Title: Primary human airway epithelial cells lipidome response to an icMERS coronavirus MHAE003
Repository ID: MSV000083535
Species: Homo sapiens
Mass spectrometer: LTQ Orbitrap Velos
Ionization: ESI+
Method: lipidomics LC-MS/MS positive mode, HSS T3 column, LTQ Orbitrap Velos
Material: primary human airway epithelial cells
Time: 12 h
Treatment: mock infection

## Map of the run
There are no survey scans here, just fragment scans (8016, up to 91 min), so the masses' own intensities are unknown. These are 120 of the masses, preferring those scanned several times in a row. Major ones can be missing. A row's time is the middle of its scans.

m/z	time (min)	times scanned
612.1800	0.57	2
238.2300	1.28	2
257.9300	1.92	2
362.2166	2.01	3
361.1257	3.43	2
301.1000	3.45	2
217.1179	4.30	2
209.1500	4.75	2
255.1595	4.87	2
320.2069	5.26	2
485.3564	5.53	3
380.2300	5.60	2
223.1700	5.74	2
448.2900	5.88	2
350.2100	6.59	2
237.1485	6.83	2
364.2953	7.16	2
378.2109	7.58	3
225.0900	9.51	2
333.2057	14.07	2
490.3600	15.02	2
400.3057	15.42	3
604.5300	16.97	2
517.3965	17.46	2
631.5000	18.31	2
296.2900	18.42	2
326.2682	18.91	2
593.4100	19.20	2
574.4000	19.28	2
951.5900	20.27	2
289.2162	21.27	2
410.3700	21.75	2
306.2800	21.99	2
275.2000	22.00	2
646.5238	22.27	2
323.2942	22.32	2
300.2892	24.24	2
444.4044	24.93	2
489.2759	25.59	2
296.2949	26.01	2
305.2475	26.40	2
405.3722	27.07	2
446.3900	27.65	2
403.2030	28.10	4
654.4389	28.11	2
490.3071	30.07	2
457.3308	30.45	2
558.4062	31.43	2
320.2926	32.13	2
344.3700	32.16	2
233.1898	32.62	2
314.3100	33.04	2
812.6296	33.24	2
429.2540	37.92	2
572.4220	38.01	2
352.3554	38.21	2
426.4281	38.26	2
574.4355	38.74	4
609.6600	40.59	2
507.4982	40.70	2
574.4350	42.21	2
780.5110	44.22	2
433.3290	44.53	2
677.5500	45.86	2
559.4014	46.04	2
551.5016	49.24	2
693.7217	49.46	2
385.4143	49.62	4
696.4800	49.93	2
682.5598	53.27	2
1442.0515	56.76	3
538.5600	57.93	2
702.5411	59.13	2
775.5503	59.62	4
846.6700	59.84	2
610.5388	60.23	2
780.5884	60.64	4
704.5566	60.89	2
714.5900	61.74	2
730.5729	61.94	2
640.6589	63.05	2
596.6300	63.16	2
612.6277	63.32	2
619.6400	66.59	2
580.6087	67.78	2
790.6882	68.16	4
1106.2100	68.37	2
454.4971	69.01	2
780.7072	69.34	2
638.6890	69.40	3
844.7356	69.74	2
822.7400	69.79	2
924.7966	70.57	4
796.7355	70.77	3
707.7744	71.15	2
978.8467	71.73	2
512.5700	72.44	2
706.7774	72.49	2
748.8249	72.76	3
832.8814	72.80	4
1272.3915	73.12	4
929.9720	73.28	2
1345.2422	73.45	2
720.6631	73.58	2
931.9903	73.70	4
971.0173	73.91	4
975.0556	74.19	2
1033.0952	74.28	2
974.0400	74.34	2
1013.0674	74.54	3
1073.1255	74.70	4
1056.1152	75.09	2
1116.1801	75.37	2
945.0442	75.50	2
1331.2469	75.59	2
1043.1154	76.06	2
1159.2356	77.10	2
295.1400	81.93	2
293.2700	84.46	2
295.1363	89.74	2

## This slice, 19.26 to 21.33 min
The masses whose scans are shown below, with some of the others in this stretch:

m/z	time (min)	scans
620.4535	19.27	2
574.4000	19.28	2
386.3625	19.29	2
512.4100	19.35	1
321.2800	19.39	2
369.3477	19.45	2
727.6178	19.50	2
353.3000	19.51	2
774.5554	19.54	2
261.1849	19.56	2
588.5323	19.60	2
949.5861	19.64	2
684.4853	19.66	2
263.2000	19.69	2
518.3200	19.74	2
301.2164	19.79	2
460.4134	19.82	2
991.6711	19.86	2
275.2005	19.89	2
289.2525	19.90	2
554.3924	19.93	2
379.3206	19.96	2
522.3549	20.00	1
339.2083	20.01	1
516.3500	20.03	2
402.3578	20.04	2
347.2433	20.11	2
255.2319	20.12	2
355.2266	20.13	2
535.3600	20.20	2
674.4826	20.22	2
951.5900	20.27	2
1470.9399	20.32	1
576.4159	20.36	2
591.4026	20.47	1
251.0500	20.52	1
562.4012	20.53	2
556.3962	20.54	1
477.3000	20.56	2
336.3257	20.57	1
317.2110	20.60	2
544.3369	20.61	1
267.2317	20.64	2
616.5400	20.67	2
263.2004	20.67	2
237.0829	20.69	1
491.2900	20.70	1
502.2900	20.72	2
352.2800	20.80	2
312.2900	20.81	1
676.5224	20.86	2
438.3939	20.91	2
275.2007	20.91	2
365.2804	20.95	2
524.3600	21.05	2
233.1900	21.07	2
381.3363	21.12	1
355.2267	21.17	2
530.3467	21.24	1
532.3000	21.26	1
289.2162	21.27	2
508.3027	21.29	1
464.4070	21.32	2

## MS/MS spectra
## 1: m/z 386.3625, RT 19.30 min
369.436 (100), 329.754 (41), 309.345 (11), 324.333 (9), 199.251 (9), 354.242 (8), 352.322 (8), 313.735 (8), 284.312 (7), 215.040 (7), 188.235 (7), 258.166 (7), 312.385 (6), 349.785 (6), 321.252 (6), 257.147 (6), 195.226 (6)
Ion formula probably C23H48NO3+. Some main peaks are unassigned, so the spectrum may be mixed.

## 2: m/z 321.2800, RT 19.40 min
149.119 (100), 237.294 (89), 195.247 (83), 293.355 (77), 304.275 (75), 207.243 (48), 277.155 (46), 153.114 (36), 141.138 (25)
Ion formula probably C21H37O2+. This scan alone may not settle the call. Some main peaks are unassigned, so the spectrum may be mixed.

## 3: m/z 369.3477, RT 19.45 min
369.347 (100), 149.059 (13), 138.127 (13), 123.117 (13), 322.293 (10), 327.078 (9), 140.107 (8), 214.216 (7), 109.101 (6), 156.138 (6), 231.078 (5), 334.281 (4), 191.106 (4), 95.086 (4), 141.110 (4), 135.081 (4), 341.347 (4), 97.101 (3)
By mass alone: 138.127 C9H16N+, 123.117 C9H15+, 109.101 C8H13+, 97.101 C7H13+, 95.086 C7H11+.

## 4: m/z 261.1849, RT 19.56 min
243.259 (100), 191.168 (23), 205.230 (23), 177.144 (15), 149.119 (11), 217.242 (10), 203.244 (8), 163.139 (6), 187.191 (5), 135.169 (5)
The ion is C17H25O2+. This scan alone may not settle the call. Some main peaks are unassigned, so the spectrum may be mixed.

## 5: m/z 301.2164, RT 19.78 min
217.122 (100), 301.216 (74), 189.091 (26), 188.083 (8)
The ion is C20H29O2+.
Fragment ions: 189.091 C12H13O2+; 217.122 C14H17O2+ (C6H12 lost); 301.216 C20H29O2+ precursor

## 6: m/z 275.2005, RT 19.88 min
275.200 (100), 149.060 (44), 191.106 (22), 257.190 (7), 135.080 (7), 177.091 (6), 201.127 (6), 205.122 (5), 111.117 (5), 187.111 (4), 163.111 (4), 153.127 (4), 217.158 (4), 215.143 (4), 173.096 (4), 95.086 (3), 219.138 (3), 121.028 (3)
The ion is C18H27O2+.
Fragment ions: 95.086 C7H11+; 111.117 C8H15+; 121.028 C7H5O2+; 135.080 C9H11O+; 149.060 C9H9O2+; 153.127 C10H17O+; 163.111 C11H15O+; 173.096 C12H13O+; 177.091 C11H13O2+ (C7H14 lost); 187.111 C13H15O+ (C5H12O lost); 191.106 C12H15O2+ (C6H12 lost); 201.127 C14H17O+ (C4H10O lost); 205.122 C13H17O2+ (C5H10 lost); 215.143 C15H19O+ (C3H8O lost); 217.158 C15H21O+ (C3H6O lost); 219.138 C14H19O2+ (C4H8 lost); 257.190 C18H25O+ (H2O lost); 275.200 C18H27O2+ precursor

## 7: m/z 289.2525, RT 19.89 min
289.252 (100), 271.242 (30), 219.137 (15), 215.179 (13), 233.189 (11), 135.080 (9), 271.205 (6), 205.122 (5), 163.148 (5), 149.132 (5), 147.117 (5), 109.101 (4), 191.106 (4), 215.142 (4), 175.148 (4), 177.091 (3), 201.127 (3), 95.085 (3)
The ion is C20H33O+.
Fragment ions: 95.085 C7H11+; 109.101 C8H13+; 135.080 C9H11O+; 147.117 C11H15+; 149.132 C11H17+; 163.148 C12H19+; 175.148 C13H19+; 215.179 C16H23+ (C4H10O lost); 233.189 C16H25O+ (C4H8 lost); 271.242 C20H31+ (H2O lost); 289.252 C20H33O+ precursor

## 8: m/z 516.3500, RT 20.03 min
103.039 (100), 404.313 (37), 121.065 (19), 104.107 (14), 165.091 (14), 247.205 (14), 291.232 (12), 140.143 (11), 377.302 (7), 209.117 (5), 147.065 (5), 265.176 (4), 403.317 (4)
Likely formula C27H46O8 ([M+NH4]+, ion C27H50NO8+).
Chance of each structure for C27H46O8 [M+NH4]+: CCCCCCCCCc1ccc(OCCOCCOCCOCCOCCOCC(=O)O)cc1: 0.32; CCCCCCC(C)(C)c1ccc(OCCOCCOCCOCCOCCOCC(=O)O)cc1 (in silico): 0.06; CCC(C)CCC(CC)c1ccc(OCCOCCOCCOCCOCCOCC(=O)O)cc1: 0.04; other: 0.58
Fragment ions: 103.039 C4H7O3+; 121.065 C8H9O+; 147.065 C6H11O4+; 165.091 C10H13O2+; 209.117 C12H17O3+; 247.205 C17H27O+; 291.232 C19H31O2+

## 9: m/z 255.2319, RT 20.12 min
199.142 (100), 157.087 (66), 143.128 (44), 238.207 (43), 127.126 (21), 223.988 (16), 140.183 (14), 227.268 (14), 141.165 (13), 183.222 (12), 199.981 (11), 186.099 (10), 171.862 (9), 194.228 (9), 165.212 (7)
Ion formula probably C16H31O2+. This scan alone may not settle the call. Some main peaks are unassigned, so the spectrum may be mixed.

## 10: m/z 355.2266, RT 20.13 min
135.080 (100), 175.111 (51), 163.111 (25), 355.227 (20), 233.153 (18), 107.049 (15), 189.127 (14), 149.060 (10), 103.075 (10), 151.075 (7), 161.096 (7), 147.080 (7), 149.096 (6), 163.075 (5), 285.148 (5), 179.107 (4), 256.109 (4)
Ion formula probably C23H31O3+.
Fragment ions: 103.075 C5H11O2+; 107.049 C7H7O+; 135.080 C9H11O+; 147.080 C10H11O+; 149.060 C9H9O2+; 149.096 C10H13O+; 151.075 C9H11O2+; 161.096 C11H13O+; 163.075 C10H11O2+; 163.111 C11H15O+; 175.111 C12H15O+; 179.107 C11H15O2+; 189.127 C13H17O+; 233.153 C15H21O2+; 285.148 C18H21O3+ (C5H10 lost); 355.227 C23H31O3+ precursor

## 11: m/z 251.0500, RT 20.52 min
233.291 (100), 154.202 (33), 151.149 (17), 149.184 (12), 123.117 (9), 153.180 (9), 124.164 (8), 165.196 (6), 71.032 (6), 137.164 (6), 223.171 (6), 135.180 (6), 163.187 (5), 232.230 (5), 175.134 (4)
Not annotated.

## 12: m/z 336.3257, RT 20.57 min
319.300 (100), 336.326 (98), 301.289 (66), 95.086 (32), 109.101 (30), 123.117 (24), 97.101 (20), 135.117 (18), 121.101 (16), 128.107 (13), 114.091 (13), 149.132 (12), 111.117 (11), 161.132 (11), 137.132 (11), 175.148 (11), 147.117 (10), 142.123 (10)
Tentatively the lipid FA 22:2 amide (C22H41NO, [M+H]+).
Fragment ions: 95.086 C7H11+; 97.101 C7H13+; 109.101 C8H13+; 111.117 C8H15+; 114.091 C6H12NO+; 121.101 C9H13+; 123.117 C9H15+; 128.107 C7H14NO+; 135.117 C10H15+; 137.132 C10H17+; 142.123 C8H16NO+; 147.117 C11H15+; 149.132 C11H17+; 161.132 C12H17+; 175.148 C13H19+; 301.289 C22H37+ (H2O + NH3 lost); 319.300 C22H39O+ (NH3 lost); 336.326 C22H42NO+ precursor

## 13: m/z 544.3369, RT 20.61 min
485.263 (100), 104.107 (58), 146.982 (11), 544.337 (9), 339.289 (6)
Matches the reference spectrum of LPC 18:1: C26H52NO7P, ion [M+Na]+.
Fragment ions: 104.107 C5H14NO+; 146.982 C2H5NaO4P+; 339.289 C21H39O3+; 485.263 C23H43NaO7P+ (C3H9N lost); 544.337 C26H52NNaO7P+ precursor

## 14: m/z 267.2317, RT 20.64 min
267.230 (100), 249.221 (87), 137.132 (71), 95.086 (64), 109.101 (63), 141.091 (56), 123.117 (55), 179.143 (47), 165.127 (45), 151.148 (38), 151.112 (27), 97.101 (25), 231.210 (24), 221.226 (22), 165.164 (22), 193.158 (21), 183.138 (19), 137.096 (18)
Likely formula C17H30O2 ([M+H]+, ion C17H31O2+).
Chance of each structure for C17H30O2 [M+H]+: 4-dodecyl-2-methyl-2H-furan-5-one, CCCCCCCCCCCCC1=CC(C)OC1=O: 0.22; Capensifuranone, CCCC(C)CC(C)CC(C)C1OC(=O)C(C)=C1C: 0.07; 2-heptyl-4-hexyl-2H-furan-5-one, CCCCCCCC1C=C(CCCCCC)C(=O)O1: 0.06; other: 0.65
Fragment ions: 95.086 C7H11+; 97.101 C7H13+; 109.101 C8H13+; 123.117 C9H15+; 137.096 C9H13O+; 137.132 C10H17+; 141.091 C8H13O2+; 151.112 C10H15O+; 151.148 C11H19+; 165.127 C11H17O+; 165.164 C12H21+; 179.143 C12H19O+ (C5H12O lost); 183.138 C11H19O2+ (C6H12 lost); 193.158 C13H21O+ (C4H10O lost); 221.226 C16H29+ (CH2O2 lost); 231.210 C17H27+ (2 H2O lost); 249.221 C17H29O+ (H2O lost); 267.230 C17H31O2+ precursor

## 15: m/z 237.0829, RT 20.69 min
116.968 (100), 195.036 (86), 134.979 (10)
Likely inorganic or metal-containing ion.

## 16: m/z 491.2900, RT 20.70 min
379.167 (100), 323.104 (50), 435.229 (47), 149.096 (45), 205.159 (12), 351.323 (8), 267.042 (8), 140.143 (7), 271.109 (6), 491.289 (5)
Likely formula C28H43O5P ([M+H]+, ion C28H44O5P+).
Fragment ions: 149.096 C10H13O+; 205.159 C14H21O+; 267.042 C12H12O5P+; 271.109 C13H20O4P+; 323.104 C16H20O5P+; 379.167 C20H28O5P+; 435.229 C24H36O5P+ (C4H8 lost); 491.289 C28H44O5P+ precursor

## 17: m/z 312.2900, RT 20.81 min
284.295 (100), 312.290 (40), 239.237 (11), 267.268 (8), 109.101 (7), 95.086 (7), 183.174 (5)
Likely formula C19H37NO2 ([M+H]+, ion C19H38NO2+).
Fragment ions: 95.086 C7H11+; 109.101 C8H13+; 183.174 C12H23O+; 239.237 C16H31O+ (C3H7NO lost); 267.268 C18H35O+ (CH3NO lost); 284.295 C18H38NO+ (CO lost); 312.290 C19H38NO2+ precursor

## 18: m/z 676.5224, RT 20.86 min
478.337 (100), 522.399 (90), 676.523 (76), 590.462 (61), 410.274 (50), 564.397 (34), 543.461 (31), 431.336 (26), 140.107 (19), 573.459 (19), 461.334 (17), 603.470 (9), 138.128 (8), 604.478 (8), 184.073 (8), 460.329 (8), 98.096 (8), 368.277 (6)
By mass alone: 138.128 C9H16N+, 98.096 C6H12N+.

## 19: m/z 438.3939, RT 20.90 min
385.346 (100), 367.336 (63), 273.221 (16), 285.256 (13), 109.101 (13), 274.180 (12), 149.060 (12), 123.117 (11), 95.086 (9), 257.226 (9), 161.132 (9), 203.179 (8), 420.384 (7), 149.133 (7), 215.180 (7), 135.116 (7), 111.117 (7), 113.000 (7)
Likely formula C27H48O3 ([M+NH4]+, ion C27H52NO3+).
Chance of each structure for C27H48O3 [M+NH4]+: Cholestane-3,5,6-triol, CC(C)CCCC(C)C1CCC2C3CC(O)C4(O)CC(O)CCC4(C)C3CCC12C: 0.07; 5beta-Cholestane-3beta,7alpha,25-triol, CC(CCCC(C)(C)O)C1CCC2C3C(O)CC4CC(O)CCC4(C)C3CCC12C: 0.04; 5beta-cholestane-3alpha,7alpha,12alpha-triol, CC(C)CCCC(C)C1CCC2C3C(O)CC4CC(O)CCC4(C)C3CC(O)C12C: 0.04; other: 0.85
Fragment ions: 95.086 C7H11+; 109.101 C8H13+; 111.117 C8H15+; 123.117 C9H15+; 135.116 C10H15+; 149.060 C9H9O2+; 149.133 C11H17+; 161.132 C12H17+; 203.179 C15H23+; 215.180 C16H23+; 367.336 C27H43+; 385.346 C27H45O+ (2 H2O + NH3 lost); 420.384 C27H50NO2+ (H2O lost)

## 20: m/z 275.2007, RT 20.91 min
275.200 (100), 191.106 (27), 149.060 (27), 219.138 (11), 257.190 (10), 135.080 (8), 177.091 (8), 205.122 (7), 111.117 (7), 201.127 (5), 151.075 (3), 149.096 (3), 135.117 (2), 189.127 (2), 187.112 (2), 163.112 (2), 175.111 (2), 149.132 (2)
The ion is C18H27O2+.
Fragment ions: 111.117 C8H15+; 135.080 C9H11O+; 135.117 C10H15+; 149.060 C9H9O2+; 149.096 C10H13O+; 149.132 C11H17+; 151.075 C9H11O2+; 163.112 C11H15O+; 175.111 C12H15O+; 177.091 C11H13O2+ (C7H14 lost); 187.112 C13H15O+ (C5H12O lost); 189.127 C13H17O+ (C5H10O lost); 191.106 C12H15O2+ (C6H12 lost); 201.127 C14H17O+ (C4H10O lost); 205.122 C13H17O2+ (C5H10 lost); 219.138 C14H19O2+ (C4H8 lost); 257.190 C18H25O+ (H2O lost); 275.200 C18H27O2+ precursor

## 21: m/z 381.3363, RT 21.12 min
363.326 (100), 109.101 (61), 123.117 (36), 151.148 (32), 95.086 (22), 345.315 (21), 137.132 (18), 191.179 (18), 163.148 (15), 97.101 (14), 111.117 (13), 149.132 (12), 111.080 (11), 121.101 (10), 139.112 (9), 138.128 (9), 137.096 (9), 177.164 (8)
Level 3: related to FA 22:1, with +C2H2O (+42.0106 Da). (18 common, 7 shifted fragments) Likely C24H44O3, observed as [M+H]+. Treat the relationship as a lead only.
Fragment ions: 95.086 C7H11+; 97.101 C7H13+; 109.101 C8H13+; 111.080 C7H11O+; 111.117 C8H15+; 121.101 C9H13+; 123.117 C9H15+; 137.096 C9H13O+; 137.132 C10H17+; 139.112 C9H15O+; 149.132 C11H17+; 151.148 C11H19+; 163.148 C12H19+; 177.164 C13H21+; 191.179 C14H23+; 345.315 C24H41O+ (2 H2O lost); 363.326 C24H43O2+ (H2O lost)

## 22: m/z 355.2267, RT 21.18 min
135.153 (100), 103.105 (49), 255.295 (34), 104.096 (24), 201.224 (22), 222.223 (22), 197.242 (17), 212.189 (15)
The ion is C23H31O3+. This scan alone may not settle the call. Some main peaks are unassigned, so the spectrum may be mixed.

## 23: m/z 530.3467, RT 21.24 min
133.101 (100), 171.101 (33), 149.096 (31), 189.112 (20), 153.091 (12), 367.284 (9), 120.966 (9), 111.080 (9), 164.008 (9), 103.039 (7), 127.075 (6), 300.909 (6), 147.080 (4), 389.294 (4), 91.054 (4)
Likely formula C31H44O6 ([M+NH4]+, ion C31H48NO6+).
Fragment ions: 91.054 C7H7+; 103.039 C4H7O3+; 111.080 C7H11O+; 127.075 C7H11O2+; 133.101 C10H13+; 147.080 C10H11O+; 149.096 C10H13O+; 153.091 C9H13O2+; 171.101 C9H15O3+; 189.112 C9H17O4+; 367.284 C22H39O4+

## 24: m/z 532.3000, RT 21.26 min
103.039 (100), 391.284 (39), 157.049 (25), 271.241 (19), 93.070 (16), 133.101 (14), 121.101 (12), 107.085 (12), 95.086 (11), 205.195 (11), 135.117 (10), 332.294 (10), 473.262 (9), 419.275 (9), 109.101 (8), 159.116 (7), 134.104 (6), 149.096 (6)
Ion formula probably C26H47NO8P+.
Fragment ions: 93.070 C7H9+; 95.086 C7H11+; 103.039 C4H7O3+; 107.085 C8H11+; 109.101 C8H13+; 121.101 C9H13+; 133.101 C10H13+; 135.117 C10H15+; 149.096 C10H13O+; 157.049 C7H9O4+; 159.116 C12H15+; 205.195 C15H25+; 271.241 C20H31+; 332.294 C22H38NO+; 391.284 C24H39O4+

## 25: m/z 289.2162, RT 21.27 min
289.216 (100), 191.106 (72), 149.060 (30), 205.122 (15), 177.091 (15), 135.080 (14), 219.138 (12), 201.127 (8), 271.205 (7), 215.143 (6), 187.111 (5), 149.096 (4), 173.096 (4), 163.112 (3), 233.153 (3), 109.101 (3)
The ion is C19H29O2+.
Fragment ions: 109.101 C8H13+; 135.080 C9H11O+; 149.060 C9H9O2+; 149.096 C10H13O+; 163.112 C11H15O+; 173.096 C12H13O+; 177.091 C11H13O2+; 187.111 C13H15O+; 191.106 C12H15O2+ (C7H14 lost); 201.127 C14H17O+ (C5H12O lost); 205.122 C13H17O2+ (C6H12 lost); 215.143 C15H19O+ (C4H10O lost); 219.138 C14H19O2+ (C5H10 lost); 233.153 C15H21O2+ (C4H8 lost); 271.205 C19H27O+ (H2O lost); 289.216 C19H29O2+ precursor

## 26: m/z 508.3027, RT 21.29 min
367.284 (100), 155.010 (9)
The ion is C24H47NO8P+. Likely class: Glycerophospholipids.
Fragment ions: 155.010 C3H8O5P+; 367.284 C22H39O4+

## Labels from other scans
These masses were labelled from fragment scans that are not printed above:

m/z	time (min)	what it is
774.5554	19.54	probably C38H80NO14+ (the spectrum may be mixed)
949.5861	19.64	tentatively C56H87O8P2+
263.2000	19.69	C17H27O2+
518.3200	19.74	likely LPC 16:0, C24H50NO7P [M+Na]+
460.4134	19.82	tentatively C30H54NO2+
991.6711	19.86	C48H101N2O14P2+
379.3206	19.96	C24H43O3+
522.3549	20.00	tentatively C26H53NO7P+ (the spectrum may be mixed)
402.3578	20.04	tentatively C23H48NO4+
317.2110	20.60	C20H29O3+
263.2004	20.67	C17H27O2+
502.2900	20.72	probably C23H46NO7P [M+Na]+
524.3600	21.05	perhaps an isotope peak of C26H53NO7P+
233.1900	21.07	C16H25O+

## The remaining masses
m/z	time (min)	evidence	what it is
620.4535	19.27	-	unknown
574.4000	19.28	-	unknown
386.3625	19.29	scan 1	tentatively C23H48NO3+ (the spectrum may be mixed)
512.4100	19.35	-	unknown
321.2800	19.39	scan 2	tentatively C21H37O2+ (the spectrum may be mixed)
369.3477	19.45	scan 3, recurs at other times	unknown (perhaps background, or a peak's tail)
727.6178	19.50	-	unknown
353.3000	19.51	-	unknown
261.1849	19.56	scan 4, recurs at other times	probably C17H25O2+ (the spectrum may be mixed) (perhaps background, or a peak's tail)
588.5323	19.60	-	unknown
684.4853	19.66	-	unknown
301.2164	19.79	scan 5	C20H29O2+
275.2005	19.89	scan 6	C18H27O2+
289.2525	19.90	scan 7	C20H33O+
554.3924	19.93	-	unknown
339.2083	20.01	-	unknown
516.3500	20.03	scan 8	probably C27H46O8 [M+NH4]+
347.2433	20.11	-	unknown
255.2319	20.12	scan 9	tentatively C16H31O2+ (the spectrum may be mixed)
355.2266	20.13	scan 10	tentatively C23H31O3+
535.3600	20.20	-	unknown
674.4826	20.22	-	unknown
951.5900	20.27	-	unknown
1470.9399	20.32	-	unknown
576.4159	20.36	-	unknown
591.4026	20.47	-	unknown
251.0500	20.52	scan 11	unknown
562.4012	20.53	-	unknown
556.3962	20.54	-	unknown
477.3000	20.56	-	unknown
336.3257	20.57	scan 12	tentatively FA 22:2 amide, C22H41NO [M+H]+, usually a lab contaminant
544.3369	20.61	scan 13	putatively LPC 18:1, C26H52NO7P [M+Na]+
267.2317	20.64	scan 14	probably C17H30O2 [M+H]+
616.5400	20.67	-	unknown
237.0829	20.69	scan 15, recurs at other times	probably an inorganic or metal-containing ion (perhaps background, or a peak's tail)
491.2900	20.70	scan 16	probably C28H43O5P [M+H]+
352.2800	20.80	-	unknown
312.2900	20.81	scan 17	probably C19H37NO2 [M+H]+
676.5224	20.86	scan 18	unknown
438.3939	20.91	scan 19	probably C27H48O3 [M+NH4]+
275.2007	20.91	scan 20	C18H27O2+
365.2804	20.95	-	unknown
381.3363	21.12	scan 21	probably C24H44O3 [M+H]+
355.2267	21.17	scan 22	probably C23H31O3+ (the spectrum may be mixed)
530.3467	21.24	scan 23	probably C31H44O6 [M+NH4]+
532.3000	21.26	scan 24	tentatively C26H47NO8P+
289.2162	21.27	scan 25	C19H29O2+
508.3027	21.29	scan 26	C24H47NO8P+
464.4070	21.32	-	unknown